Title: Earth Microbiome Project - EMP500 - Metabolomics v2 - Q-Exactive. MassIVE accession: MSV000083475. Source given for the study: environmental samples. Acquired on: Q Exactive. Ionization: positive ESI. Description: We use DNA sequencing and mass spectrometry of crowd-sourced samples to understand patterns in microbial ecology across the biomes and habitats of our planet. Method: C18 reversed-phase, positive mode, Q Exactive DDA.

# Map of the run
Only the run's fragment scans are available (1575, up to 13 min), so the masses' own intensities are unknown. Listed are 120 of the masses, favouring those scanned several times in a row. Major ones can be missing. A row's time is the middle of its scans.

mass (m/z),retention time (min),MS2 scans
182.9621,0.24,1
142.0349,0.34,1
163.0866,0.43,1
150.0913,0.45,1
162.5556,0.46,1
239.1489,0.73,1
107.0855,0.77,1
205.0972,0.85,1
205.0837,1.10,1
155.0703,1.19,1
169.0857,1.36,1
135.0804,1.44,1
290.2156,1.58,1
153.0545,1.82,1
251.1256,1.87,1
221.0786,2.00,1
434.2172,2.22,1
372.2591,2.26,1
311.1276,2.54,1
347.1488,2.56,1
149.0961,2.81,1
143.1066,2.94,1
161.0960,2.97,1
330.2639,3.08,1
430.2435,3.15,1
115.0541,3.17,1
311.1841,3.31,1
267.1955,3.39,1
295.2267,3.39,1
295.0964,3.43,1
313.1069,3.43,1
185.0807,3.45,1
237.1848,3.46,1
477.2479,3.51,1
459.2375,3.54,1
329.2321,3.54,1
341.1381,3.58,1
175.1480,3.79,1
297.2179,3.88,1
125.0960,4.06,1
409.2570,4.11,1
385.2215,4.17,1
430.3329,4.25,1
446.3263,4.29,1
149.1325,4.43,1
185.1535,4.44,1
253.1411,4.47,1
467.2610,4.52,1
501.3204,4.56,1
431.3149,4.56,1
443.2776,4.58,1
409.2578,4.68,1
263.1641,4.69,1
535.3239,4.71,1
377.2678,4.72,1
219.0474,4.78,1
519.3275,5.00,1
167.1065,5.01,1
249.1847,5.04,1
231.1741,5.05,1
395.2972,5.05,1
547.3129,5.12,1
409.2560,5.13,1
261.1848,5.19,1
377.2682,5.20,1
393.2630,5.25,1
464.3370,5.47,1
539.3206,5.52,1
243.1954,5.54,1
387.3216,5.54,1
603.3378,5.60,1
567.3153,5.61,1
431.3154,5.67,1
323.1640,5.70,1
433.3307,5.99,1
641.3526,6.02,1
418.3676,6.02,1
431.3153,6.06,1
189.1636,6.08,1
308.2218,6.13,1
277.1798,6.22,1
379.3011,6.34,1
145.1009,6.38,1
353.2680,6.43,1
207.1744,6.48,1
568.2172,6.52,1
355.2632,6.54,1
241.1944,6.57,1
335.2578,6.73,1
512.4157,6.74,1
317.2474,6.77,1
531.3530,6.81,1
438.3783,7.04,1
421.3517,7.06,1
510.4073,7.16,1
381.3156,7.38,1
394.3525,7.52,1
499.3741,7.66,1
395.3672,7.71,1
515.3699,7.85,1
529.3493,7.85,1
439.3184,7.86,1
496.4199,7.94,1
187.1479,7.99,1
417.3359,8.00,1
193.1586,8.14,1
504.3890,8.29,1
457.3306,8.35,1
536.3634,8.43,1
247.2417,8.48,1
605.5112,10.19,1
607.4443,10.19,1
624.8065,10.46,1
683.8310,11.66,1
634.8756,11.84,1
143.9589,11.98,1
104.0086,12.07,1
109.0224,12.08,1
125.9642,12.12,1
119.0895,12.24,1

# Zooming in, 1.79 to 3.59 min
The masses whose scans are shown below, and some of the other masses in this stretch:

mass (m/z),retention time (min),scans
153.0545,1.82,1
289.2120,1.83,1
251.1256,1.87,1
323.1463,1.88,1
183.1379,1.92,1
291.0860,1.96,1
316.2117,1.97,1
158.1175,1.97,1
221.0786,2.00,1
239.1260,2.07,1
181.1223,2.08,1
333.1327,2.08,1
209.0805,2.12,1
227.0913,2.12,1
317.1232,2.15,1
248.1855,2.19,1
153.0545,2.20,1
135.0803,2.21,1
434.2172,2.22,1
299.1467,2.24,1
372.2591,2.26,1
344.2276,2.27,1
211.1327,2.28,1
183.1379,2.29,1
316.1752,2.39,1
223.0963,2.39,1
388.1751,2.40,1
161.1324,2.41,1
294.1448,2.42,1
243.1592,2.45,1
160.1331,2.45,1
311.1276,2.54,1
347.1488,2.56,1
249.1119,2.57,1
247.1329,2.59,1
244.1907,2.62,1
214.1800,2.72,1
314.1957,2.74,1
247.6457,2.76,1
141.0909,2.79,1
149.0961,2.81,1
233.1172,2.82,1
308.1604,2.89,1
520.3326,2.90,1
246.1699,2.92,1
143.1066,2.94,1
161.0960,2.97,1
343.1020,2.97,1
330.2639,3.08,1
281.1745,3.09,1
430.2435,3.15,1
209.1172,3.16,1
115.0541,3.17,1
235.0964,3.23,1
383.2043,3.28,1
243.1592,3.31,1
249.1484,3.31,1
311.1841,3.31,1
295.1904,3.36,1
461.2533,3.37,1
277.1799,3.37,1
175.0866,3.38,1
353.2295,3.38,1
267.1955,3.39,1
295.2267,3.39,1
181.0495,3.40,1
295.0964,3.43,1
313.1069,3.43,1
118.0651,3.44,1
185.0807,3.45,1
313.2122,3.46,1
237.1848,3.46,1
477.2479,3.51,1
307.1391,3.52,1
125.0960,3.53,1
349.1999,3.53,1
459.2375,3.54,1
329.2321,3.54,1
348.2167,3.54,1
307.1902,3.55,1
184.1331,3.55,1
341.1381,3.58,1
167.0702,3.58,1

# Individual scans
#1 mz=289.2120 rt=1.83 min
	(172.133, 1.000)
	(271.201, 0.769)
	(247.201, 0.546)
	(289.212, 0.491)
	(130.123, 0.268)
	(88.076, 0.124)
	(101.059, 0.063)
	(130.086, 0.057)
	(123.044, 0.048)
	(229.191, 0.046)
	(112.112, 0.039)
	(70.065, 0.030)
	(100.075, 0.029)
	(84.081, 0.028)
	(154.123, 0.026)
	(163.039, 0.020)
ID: C14H29N2O4+; most likely C14H28N2O4 as [M+H]+. No structure assigned.
Annotated peaks: 289.212 C14H29N2O4+ (precursor); 271.201 C14H27N2O3+ loss of H2O; 247.201 C12H27N2O3+ loss of C2H2O; 229.191 C12H25N2O2+ loss of C2H4O2; 172.133 C9H18NO2+; 130.123 C7H16NO+; 130.086 C6H12NO2+; 123.044 C7H7O2+; 101.059 C5H9O2+; 88.076 C4H10NO+

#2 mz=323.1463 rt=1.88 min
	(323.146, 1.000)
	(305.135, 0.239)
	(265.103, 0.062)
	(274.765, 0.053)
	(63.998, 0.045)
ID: The ion is C15H24NaO6+.
Annotated peaks: 323.146 C15H24NaO6+ (precursor); 305.135 C15H22NaO5+ loss of H2O

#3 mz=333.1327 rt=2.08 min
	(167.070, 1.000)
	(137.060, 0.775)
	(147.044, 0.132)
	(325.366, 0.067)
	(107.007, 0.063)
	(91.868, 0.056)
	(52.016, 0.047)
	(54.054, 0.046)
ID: The ion is C18H21O6+.
Annotated peaks: 167.070 C9H11O3+; 147.044 C9H7O2+; 137.060 C8H9O2+

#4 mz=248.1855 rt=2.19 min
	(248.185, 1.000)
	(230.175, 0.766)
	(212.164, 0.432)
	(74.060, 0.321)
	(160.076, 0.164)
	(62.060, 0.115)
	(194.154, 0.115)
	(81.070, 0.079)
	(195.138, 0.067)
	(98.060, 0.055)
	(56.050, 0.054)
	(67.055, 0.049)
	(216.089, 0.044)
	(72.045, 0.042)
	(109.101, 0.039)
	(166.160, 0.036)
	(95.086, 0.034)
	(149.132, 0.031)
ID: C12H26NO4+; most likely C12H25NO4 as [M+H]+. No structure assigned.
Annotated peaks: 248.185 C12H26NO4+ (precursor); 230.175 C12H24NO3+ loss of H2O; 212.164 C12H22NO2+ loss of 2 H2O; 195.138 C12H19O2+ loss of 2 H2O + NH3; 194.154 C12H20NO+ loss of 3 H2O; 166.160 C11H20N+; 149.132 C11H17+; 109.101 C8H13+; 98.060 C5H8NO+; 95.086 C7H11+; 81.070 C6H9+; 74.060 C3H8NO+; 72.045 C3H6NO+; 67.055 C5H7+; 62.060 C2H8NO+; 56.050 C3H6N+

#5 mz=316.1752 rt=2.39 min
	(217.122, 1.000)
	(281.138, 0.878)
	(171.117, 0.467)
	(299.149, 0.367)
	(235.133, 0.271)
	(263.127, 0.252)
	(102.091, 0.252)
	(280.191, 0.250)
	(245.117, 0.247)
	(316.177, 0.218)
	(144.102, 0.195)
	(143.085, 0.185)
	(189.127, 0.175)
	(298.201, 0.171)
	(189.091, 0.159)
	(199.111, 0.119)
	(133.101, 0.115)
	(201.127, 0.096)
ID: The ion is C15H26NO6+. Class: Prenol lipids.
Annotated peaks: 316.177 C15H26NO6+ (precursor); 299.149 C15H23O6+ loss of NH3; 281.138 C15H21O5+ loss of H2O + NH3; 263.127 C15H19O4+ loss of 2 H2O + NH3; 245.117 C15H17O3+; 235.133 C14H19O3+; 217.122 C14H17O2+; 201.127 C14H17O+; 199.111 C14H15O+; 189.127 C13H17O+; 189.091 C12H13O2+; 171.117 C13H15+; 143.085 C11H11+

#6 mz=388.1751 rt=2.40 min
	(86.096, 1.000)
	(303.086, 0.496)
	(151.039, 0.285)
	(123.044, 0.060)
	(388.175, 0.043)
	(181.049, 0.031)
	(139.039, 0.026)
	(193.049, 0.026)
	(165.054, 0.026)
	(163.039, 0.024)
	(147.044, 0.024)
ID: The ion is C21H26NO6+. Class: Flavonoids.
Annotated peaks: 388.175 C21H26NO6+ (precursor); 303.086 C16H15O6+ loss of C5H11N; 151.039 C8H7O3+; 123.044 C7H7O2+; 86.096 C5H12N+

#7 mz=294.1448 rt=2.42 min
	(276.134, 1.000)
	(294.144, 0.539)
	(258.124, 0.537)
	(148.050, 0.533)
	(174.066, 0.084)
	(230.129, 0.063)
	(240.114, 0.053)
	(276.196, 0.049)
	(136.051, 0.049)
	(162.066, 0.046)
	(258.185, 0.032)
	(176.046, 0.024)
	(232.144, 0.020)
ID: C14H20N3O4+; most likely C14H19N3O4 as [M+H]+. No structure assigned.
Annotated peaks: 294.144 C14H20N3O4+ (precursor); 276.134 C14H18N3O3+ loss of H2O; 258.124 C14H16N3O2+ loss of 2 H2O; 230.129 C13H16N3O+ loss of CH2O2 + H2O; 174.066 C9H8N3O+; 162.066 C8H8N3O+; 148.050 C7H6N3O+; 136.051 C6H6N3O+

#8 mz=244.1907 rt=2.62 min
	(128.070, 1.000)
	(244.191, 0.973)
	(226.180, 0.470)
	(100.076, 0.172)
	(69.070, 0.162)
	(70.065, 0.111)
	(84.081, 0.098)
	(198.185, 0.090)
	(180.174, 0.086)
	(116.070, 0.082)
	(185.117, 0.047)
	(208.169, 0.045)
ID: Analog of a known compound (CCCCCC(O)C=CCNC(C(=O)O)C(C)C); mass difference -14.0157, -CH2. Formula C13H25NO3, [M+H]+. The link is tentative.
Annotated peaks: 244.191 C13H26NO3+ (precursor); 226.180 C13H24NO2+ loss of H2O; 198.185 C12H24NO+ loss of CH2O2; 180.174 C12H22N+ loss of CH2O2 + H2O; 128.070 C6H10NO2+; 116.070 C5H10NO2+; 100.076 C5H10NO+; 84.081 C5H10N+; 70.065 C4H8N+; 69.070 C5H9+

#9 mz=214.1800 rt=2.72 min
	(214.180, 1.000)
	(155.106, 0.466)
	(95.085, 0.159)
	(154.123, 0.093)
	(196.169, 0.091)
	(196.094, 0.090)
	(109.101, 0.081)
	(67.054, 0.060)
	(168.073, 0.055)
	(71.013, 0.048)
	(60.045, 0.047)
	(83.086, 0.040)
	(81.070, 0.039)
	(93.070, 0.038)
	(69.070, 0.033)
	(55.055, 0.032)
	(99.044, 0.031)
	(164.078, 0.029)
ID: The ion is C12H24NO2+.
Annotated peaks: 214.180 C12H24NO2+ (precursor); 196.169 C12H22NO+ loss of H2O; 155.106 C9H15O2+ loss of C3H9N; 154.123 C9H16NO+ loss of C3H8O; 109.101 C8H13+; 99.044 C5H7O2+; 95.085 C7H11+; 93.070 C7H9+; 83.086 C6H11+; 81.070 C6H9+; 71.013 C3H3O2+; 69.070 C5H9+; 67.054 C5H7+; 60.045 C2H6NO+; 55.055 C4H7+

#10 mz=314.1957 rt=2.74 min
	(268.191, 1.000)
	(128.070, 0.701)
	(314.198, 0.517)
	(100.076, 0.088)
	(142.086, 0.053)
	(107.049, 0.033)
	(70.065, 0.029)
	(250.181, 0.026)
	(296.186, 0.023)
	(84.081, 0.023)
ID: C16H28NO5+; most likely C16H27NO5 as [M+H]+. No structure assigned.
Annotated peaks: 314.198 C16H28NO5+ (precursor); 268.191 C15H26NO3+ loss of CH2O2; 142.086 C7H12NO2+; 128.070 C6H10NO2+; 100.076 C5H10NO+

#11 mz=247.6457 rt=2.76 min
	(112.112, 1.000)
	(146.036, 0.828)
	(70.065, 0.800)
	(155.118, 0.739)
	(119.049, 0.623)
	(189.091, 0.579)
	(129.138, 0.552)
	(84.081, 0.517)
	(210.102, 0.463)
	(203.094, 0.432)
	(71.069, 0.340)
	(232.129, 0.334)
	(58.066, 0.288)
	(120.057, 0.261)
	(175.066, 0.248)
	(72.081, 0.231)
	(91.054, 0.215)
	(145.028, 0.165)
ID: Not annotated.

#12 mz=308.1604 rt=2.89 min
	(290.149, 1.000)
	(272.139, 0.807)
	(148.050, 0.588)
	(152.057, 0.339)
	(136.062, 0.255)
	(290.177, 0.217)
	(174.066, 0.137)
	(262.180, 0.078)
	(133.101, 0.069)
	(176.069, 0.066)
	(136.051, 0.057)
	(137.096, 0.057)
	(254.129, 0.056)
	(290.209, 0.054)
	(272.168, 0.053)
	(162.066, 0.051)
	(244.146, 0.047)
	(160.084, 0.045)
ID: Candidate ion formulas, none certain: C15H22N3O4+ 0.88. Top candidate: [M+H]+ of C15H21N3O4. If C15H22N3O4+: peaks explained: 290.149 C15H20N3O3+, 272.139 C15H18N3O2+, 254.129 C15H16N3O+, 174.066 C9H8N3O+, 162.066 C8H8N3O+, 148.050 C7H6N3O+, 137.096 C9H13O+, 136.051 C6H6N3O+. Mass differences fit H2O to 290.149, 2 H2O to 272.139.

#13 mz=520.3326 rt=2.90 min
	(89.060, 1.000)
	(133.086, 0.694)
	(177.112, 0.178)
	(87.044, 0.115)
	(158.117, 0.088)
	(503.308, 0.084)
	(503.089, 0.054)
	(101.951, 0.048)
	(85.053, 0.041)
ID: The ion is C22H50NO12+.
Annotated peaks: 177.112 C8H17O4+; 158.117 C8H16NO2+; 89.060 C4H9O2+; 87.044 C4H7O2+

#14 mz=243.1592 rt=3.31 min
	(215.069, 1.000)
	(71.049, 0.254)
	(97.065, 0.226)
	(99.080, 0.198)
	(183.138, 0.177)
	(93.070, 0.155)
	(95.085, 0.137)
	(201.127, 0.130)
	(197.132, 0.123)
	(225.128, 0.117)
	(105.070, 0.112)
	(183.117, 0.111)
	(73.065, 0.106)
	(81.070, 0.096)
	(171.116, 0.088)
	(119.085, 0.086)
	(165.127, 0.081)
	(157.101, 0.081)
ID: The ion is C13H23O4+. A better scan would help confirm this.

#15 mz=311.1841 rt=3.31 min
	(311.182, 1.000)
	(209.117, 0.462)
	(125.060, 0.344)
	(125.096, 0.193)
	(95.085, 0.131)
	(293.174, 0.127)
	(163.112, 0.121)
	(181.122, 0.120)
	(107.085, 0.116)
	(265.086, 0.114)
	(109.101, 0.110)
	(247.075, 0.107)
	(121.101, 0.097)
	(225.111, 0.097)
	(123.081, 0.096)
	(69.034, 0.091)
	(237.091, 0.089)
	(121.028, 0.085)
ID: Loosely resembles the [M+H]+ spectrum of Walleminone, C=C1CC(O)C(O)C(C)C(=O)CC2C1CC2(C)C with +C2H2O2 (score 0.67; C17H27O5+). Mass differences fit H2O to 293.174. Small ions: 163.112 C11H15O+, 125.096 C8H13O+, 125.060 C7H9O2+, 123.081 C8H11O+, 109.101 C8H13+, 107.085 C8H11+, 95.085 C7H11+, 69.034 C4H5O+.

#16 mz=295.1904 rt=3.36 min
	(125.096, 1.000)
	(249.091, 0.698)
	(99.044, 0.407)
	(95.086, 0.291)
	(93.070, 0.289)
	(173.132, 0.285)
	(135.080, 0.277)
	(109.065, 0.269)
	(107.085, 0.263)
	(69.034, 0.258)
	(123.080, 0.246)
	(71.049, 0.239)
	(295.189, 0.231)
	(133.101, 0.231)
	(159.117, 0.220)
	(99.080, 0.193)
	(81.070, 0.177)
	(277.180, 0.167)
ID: C17H27O4+; most likely C17H26O4 as [M+H]+. No structure assigned.
Annotated peaks: 295.189 C17H27O4+ (precursor); 277.180 C17H25O3+ loss of H2O; 173.132 C13H17+; 159.117 C12H15+; 135.080 C9H11O+; 125.096 C8H13O+; 123.080 C8H11O+; 109.065 C7H9O+; 107.085 C8H11+; 99.080 C6H11O+; 99.044 C5H7O2+; 95.086 C7H11+; 93.070 C7H9+; 81.070 C6H9+; 71.049 C4H7O+; 69.034 C4H5O+

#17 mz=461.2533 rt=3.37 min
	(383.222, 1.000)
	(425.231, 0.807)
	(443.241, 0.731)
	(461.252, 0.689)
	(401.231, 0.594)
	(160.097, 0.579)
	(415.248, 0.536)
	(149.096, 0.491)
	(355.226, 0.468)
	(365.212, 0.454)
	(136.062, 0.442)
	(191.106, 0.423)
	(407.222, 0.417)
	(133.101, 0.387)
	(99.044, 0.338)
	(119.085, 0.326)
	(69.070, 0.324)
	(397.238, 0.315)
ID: The ion is C26H37O7+.
Annotated peaks: 461.252 C26H37O7+ (precursor); 443.241 C26H35O6+ loss of H2O; 425.231 C26H33O5+ loss of 2 H2O; 415.248 C25H35O5+ loss of CH2O2; 407.222 C26H31O4+ loss of 3 H2O; 401.231 C24H33O5+ loss of C2H4O2; 383.222 C24H31O4+ loss of C2H6O3; 365.212 C24H29O3+; 355.226 C23H31O3+; 191.106 C12H15O2+; 149.096 C10H13O+; 119.085 C9H11+; 99.044 C5H7O2+; 69.070 C5H9+

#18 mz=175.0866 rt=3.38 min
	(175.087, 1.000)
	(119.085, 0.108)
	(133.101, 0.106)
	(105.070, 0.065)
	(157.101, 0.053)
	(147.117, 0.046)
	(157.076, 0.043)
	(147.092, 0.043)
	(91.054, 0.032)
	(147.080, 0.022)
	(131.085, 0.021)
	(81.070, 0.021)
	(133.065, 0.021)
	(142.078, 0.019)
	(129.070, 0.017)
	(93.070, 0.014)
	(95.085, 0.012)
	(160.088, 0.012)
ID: C10H11N2O+; most likely C10H10N2O as [M+H]+. No structure assigned.
Annotated peaks: 175.087 C10H11N2O+ (precursor); 157.076 C10H9N2+ loss of H2O; 147.092 C9H11N2+ loss of CO; 133.065 C9H9O+ loss of CH2N2; 119.085 C9H11+ loss of CN2O; 105.070 C8H9+ loss of C2H2N2O; 93.070 C7H9+ loss of C3H2N2O; 91.054 C7H7+ loss of C3H4N2O; 81.070 C6H9+ loss of C4H2N2O

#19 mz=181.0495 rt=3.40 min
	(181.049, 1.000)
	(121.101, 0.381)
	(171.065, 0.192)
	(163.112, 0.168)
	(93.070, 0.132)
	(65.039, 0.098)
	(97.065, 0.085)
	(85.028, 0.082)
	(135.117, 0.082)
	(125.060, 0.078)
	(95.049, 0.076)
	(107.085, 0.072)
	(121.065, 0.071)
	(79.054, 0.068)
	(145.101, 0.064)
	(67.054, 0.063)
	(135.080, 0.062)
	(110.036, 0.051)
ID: The ion is C9H9O4+.

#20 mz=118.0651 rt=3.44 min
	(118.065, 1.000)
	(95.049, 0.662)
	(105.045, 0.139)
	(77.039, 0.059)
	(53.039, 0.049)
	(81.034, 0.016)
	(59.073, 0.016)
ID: Ion formula probably C8H8N+.

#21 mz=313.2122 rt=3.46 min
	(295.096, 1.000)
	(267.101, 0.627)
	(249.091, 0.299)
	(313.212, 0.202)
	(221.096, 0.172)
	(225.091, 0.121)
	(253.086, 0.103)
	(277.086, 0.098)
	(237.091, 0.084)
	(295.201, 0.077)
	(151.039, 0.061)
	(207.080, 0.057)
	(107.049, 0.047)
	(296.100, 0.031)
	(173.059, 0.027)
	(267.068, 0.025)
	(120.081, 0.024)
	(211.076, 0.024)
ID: Ion formula probably C16H29N2O4+. Another ion of the same compound would help confirm this. Much of the strong signal is not assigned to this ion.

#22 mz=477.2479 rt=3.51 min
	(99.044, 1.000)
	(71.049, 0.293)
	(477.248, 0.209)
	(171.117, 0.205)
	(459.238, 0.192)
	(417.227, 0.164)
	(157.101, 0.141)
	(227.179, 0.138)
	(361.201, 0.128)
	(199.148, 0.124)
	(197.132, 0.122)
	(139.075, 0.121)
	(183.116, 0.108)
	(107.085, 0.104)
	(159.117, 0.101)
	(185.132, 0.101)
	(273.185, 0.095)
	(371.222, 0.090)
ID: C26H37O8+; most likely C26H36O8 as [M+H]+. No structure assigned.
Annotated peaks: 477.248 C26H37O8+ (precursor); 459.238 C26H35O7+ loss of H2O; 417.227 C24H33O6+ loss of C2H4O2; 371.222 C23H31O4+; 361.201 C21H29O5+; 273.185 C18H25O2+; 227.179 C17H23+; 199.148 C15H19+; 197.132 C15H17+; 185.132 C14H17+; 183.116 C14H15+; 171.117 C13H15+; 159.117 C12H15+; 157.101 C12H13+; 139.075 C8H11O2+; 107.085 C8H11+; 99.044 C5H7O2+; 71.049 C4H7O+

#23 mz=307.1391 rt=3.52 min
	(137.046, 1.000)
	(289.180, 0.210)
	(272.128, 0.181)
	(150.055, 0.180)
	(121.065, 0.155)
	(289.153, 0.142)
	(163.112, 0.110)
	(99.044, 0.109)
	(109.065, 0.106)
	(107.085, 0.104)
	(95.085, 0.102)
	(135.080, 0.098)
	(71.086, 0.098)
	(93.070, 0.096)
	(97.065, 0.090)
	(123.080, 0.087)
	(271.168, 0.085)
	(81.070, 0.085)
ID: Small ions: 137.046 C5H5N4O+, 123.080 C8H11O+, 109.065 C7H9O+, 107.085 C8H11+, 99.044 C5H7O2+, 97.065 C6H9O+, 95.085 C7H11+, 93.070 C7H9+, 81.070 C6H9+, 71.086 C5H11+.

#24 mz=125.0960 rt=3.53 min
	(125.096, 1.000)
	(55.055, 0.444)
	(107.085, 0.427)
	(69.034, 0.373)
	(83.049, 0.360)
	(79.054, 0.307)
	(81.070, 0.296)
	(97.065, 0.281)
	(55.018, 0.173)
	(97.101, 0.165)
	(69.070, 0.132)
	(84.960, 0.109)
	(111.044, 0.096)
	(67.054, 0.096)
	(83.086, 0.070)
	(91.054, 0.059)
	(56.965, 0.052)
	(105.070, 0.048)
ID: The ion is C8H13O+. Possibly formed in the source.
Annotated peaks: 125.096 C8H13O+ (precursor); 107.085 C8H11+ loss of H2O; 97.101 C7H13+ loss of CO; 97.065 C6H9O+ loss of C2H4; 91.054 C7H7+; 83.086 C6H11+ loss of C2H2O; 83.049 C5H7O+ loss of C3H6; 81.070 C6H9+ loss of C2H4O; 79.054 C6H7+ loss of C2H6O; 69.070 C5H9+ loss of C3H4O; 69.034 C4H5O+ loss of C4H8; 67.054 C5H7+ loss of C3H6O; 55.055 C4H7+ loss of C4H6O; 55.018 C3H3O+ loss of C5H10

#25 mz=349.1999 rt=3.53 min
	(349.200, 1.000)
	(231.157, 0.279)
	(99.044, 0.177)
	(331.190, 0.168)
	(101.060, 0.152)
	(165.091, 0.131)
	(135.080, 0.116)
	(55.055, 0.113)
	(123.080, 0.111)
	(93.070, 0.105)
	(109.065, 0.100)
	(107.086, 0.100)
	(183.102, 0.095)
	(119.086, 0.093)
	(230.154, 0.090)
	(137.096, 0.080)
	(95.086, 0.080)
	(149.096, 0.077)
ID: Ion formula probably C20H29O5+. A better scan would help confirm this.
Annotated peaks: 349.200 C20H29O5+ (precursor); 331.190 C20H27O4+ loss of H2O; 183.102 C10H15O3+; 165.091 C10H13O2+; 149.096 C10H13O+; 137.096 C9H13O+; 135.080 C9H11O+; 123.080 C8H11O+; 119.086 C9H11+; 109.065 C7H9O+; 107.086 C8H11+; 101.060 C5H9O2+; 99.044 C5H7O2+; 95.086 C7H11+; 93.070 C7H9+; 55.055 C4H7+

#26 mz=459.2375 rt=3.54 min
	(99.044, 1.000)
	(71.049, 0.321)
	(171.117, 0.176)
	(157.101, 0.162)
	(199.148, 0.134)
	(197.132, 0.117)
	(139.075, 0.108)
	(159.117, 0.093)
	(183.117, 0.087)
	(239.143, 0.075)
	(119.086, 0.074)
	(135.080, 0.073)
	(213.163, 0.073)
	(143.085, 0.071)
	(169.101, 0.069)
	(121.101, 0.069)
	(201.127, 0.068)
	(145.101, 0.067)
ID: Elutes with scan 22, and the two masses fit one molecule, C26H36O8, as [M+H]+ there and [M+H-H2O]+ here. So this ion is probably C26H35O7+.
Annotated peaks: 239.143 C17H19O+; 213.163 C16H21+; 201.127 C14H17O+; 199.148 C15H19+; 197.132 C15H17+; 183.117 C14H15+; 171.117 C13H15+; 169.101 C13H13+; 159.117 C12H15+; 157.101 C12H13+; 143.085 C11H11+; 139.075 C8H11O2+; 135.080 C9H11O+; 119.086 C9H11+; 99.044 C5H7O2+; 71.049 C4H7O+

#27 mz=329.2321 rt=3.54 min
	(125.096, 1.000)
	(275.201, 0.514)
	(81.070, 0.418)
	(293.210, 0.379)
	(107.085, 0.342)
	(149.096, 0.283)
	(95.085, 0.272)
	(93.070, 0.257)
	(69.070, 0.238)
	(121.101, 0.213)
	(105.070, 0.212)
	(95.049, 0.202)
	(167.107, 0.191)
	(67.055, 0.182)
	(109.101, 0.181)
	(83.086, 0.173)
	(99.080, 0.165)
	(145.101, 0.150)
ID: The ion is C18H33O5+.
Annotated peaks: 293.210 C18H29O3+ loss of 2 H2O; 275.201 C18H27O2+ loss of 3 H2O; 167.107 C10H15O2+; 149.096 C10H13O+; 125.096 C8H13O+; 109.101 C8H13+; 107.085 C8H11+; 105.070 C8H9+; 99.080 C6H11O+; 95.085 C7H11+; 95.049 C6H7O+; 93.070 C7H9+; 83.086 C6H11+; 81.070 C6H9+; 69.070 C5H9+; 67.055 C5H7+

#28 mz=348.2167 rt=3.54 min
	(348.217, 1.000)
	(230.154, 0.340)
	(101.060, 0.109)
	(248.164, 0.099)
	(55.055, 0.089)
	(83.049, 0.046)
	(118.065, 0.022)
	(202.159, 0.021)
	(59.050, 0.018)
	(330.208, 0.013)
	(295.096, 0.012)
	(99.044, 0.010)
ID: Ion formula probably C20H30NO4+.
Annotated peaks: 348.217 C20H30NO4+ (precursor); 248.164 C15H22NO2+; 230.154 C15H20NO+; 202.159 C14H20N+; 118.065 C8H8N+; 101.060 C5H9O2+; 83.049 C5H7O+; 59.050 C3H7O+; 55.055 C4H7+
Ranked candidates for C20H30NO4 [M]+: O=C(O)CCCCCCCC=Cc1cccc[n+]1CCCCC(=O)O (in silico), p=13%; O=C(O)CCCCCCCC=Cc1ccc[n+](CCCCC(=O)O)c1 (in silico), p=4%; not listed, p=83%

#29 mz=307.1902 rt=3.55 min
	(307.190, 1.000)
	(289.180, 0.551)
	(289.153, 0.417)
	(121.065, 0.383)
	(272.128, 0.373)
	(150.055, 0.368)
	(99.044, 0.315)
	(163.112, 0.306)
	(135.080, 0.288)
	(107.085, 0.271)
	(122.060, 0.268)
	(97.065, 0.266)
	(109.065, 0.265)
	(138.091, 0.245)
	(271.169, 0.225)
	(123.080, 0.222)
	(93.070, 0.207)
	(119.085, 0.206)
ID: The ion is C18H27O4+.
Annotated peaks: 307.190 C18H27O4+ (precursor); 289.180 C18H25O3+ loss of H2O; 271.169 C18H23O2+ loss of 2 H2O; 163.112 C11H15O+; 135.080 C9H11O+; 123.080 C8H11O+; 121.065 C8H9O+; 119.085 C9H11+; 109.065 C7H9O+; 107.085 C8H11+; 99.044 C5H7O2+; 97.065 C6H9O+; 93.070 C7H9+

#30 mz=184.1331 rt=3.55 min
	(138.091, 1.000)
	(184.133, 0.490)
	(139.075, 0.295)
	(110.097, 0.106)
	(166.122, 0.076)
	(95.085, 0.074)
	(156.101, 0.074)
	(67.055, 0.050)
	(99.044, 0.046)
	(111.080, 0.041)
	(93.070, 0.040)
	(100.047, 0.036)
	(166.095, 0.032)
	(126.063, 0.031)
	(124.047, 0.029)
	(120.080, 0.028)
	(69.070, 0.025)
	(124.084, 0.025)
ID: The ion is C10H18NO2+.
Annotated peaks: 184.133 C10H18NO2+ (precursor); 166.122 C10H16NO+ loss of H2O; 156.101 C8H14NO2+ loss of C2H4; 139.075 C8H11O2+ loss of C2H7N; 138.091 C8H12NO+ loss of C2H6O; 111.080 C7H11O+ loss of C3H7NO; 110.097 C7H12N+ loss of C3H6O2; 99.044 C5H7O2+ loss of C5H11N; 95.085 C7H11+ loss of C3H7NO2; 93.070 C7H9+ loss of C3H9NO2; 67.055 C5H7+

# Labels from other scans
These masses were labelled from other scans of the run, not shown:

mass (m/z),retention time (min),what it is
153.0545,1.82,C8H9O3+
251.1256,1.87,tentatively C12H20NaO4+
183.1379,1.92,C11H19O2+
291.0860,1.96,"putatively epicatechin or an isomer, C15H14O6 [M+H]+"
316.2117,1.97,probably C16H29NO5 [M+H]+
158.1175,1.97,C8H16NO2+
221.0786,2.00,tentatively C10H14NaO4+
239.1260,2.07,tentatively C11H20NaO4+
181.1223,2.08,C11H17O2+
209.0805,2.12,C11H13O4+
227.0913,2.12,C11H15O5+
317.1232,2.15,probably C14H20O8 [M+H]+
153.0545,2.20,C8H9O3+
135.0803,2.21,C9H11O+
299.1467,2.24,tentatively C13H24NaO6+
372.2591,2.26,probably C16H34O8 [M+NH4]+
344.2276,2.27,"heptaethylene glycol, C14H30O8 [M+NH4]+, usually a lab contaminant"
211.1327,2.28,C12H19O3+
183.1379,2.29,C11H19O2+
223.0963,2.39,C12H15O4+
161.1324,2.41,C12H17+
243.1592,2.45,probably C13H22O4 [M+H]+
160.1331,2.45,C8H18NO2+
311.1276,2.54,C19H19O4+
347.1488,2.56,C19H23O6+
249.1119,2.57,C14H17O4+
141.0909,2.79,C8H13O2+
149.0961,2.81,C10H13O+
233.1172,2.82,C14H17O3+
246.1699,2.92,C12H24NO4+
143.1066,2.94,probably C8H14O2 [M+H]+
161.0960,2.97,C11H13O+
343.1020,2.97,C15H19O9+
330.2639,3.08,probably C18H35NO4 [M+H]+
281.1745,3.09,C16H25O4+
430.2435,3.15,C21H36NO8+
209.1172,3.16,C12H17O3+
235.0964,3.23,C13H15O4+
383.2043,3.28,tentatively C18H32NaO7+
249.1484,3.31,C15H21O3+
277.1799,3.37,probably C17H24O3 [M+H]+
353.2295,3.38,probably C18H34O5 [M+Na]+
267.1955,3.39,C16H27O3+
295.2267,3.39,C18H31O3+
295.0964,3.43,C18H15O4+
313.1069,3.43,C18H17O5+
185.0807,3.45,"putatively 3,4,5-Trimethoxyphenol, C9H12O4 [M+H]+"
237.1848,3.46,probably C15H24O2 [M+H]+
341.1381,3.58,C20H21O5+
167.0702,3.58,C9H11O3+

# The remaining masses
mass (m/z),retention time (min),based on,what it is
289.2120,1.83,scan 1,probably C14H28N2O4 [M+H]+
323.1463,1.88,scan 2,C15H24NaO6+
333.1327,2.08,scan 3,C18H21O6+
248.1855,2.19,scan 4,probably C12H25NO4 [M+H]+
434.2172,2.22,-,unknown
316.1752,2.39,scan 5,C15H26NO6+
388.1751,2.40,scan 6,C21H26NO6+
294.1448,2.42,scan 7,probably C14H19N3O4 [M+H]+
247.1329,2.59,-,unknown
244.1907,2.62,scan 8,probably C13H25NO3 [M+H]+
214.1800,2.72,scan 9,C12H24NO2+
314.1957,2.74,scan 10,probably C16H27NO5 [M+H]+
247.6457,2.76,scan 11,unknown
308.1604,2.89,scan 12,unknown
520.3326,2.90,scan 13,C22H50NO12+
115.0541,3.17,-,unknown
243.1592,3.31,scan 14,probably C13H23O4+
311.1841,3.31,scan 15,unknown
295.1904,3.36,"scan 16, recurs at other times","probably C17H26O4 [M+H]+ (perhaps background, or a peak's tail)"
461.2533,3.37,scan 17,C26H37O7+
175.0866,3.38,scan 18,probably C10H10N2O [M+H]+
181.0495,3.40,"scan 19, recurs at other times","probably C9H9O4+ (perhaps background, or a peak's tail)"
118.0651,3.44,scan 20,tentatively C8H8N+
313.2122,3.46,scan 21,tentatively C16H29N2O4+ (the spectrum may be mixed)
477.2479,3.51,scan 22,probably C26H36O8 [M+H]+
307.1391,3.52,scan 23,unknown
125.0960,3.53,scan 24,C8H13O+
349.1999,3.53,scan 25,tentatively C20H29O5+
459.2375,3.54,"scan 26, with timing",probably [M+H-H2O]+ of the molecule that gives 477.2479 (C26H36O8)
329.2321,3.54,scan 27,C18H33O5+
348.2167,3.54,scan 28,tentatively C20H30NO4+
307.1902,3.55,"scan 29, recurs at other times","C18H27O4+ (perhaps background, or a peak's tail)"
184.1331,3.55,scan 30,C10H18NO2+

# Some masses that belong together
- At 3.51 min, 2 masses probably come from one molecule, C26H36O8: 477.2479 [M+H]+ and 459.2375 [M+H-H2O]+.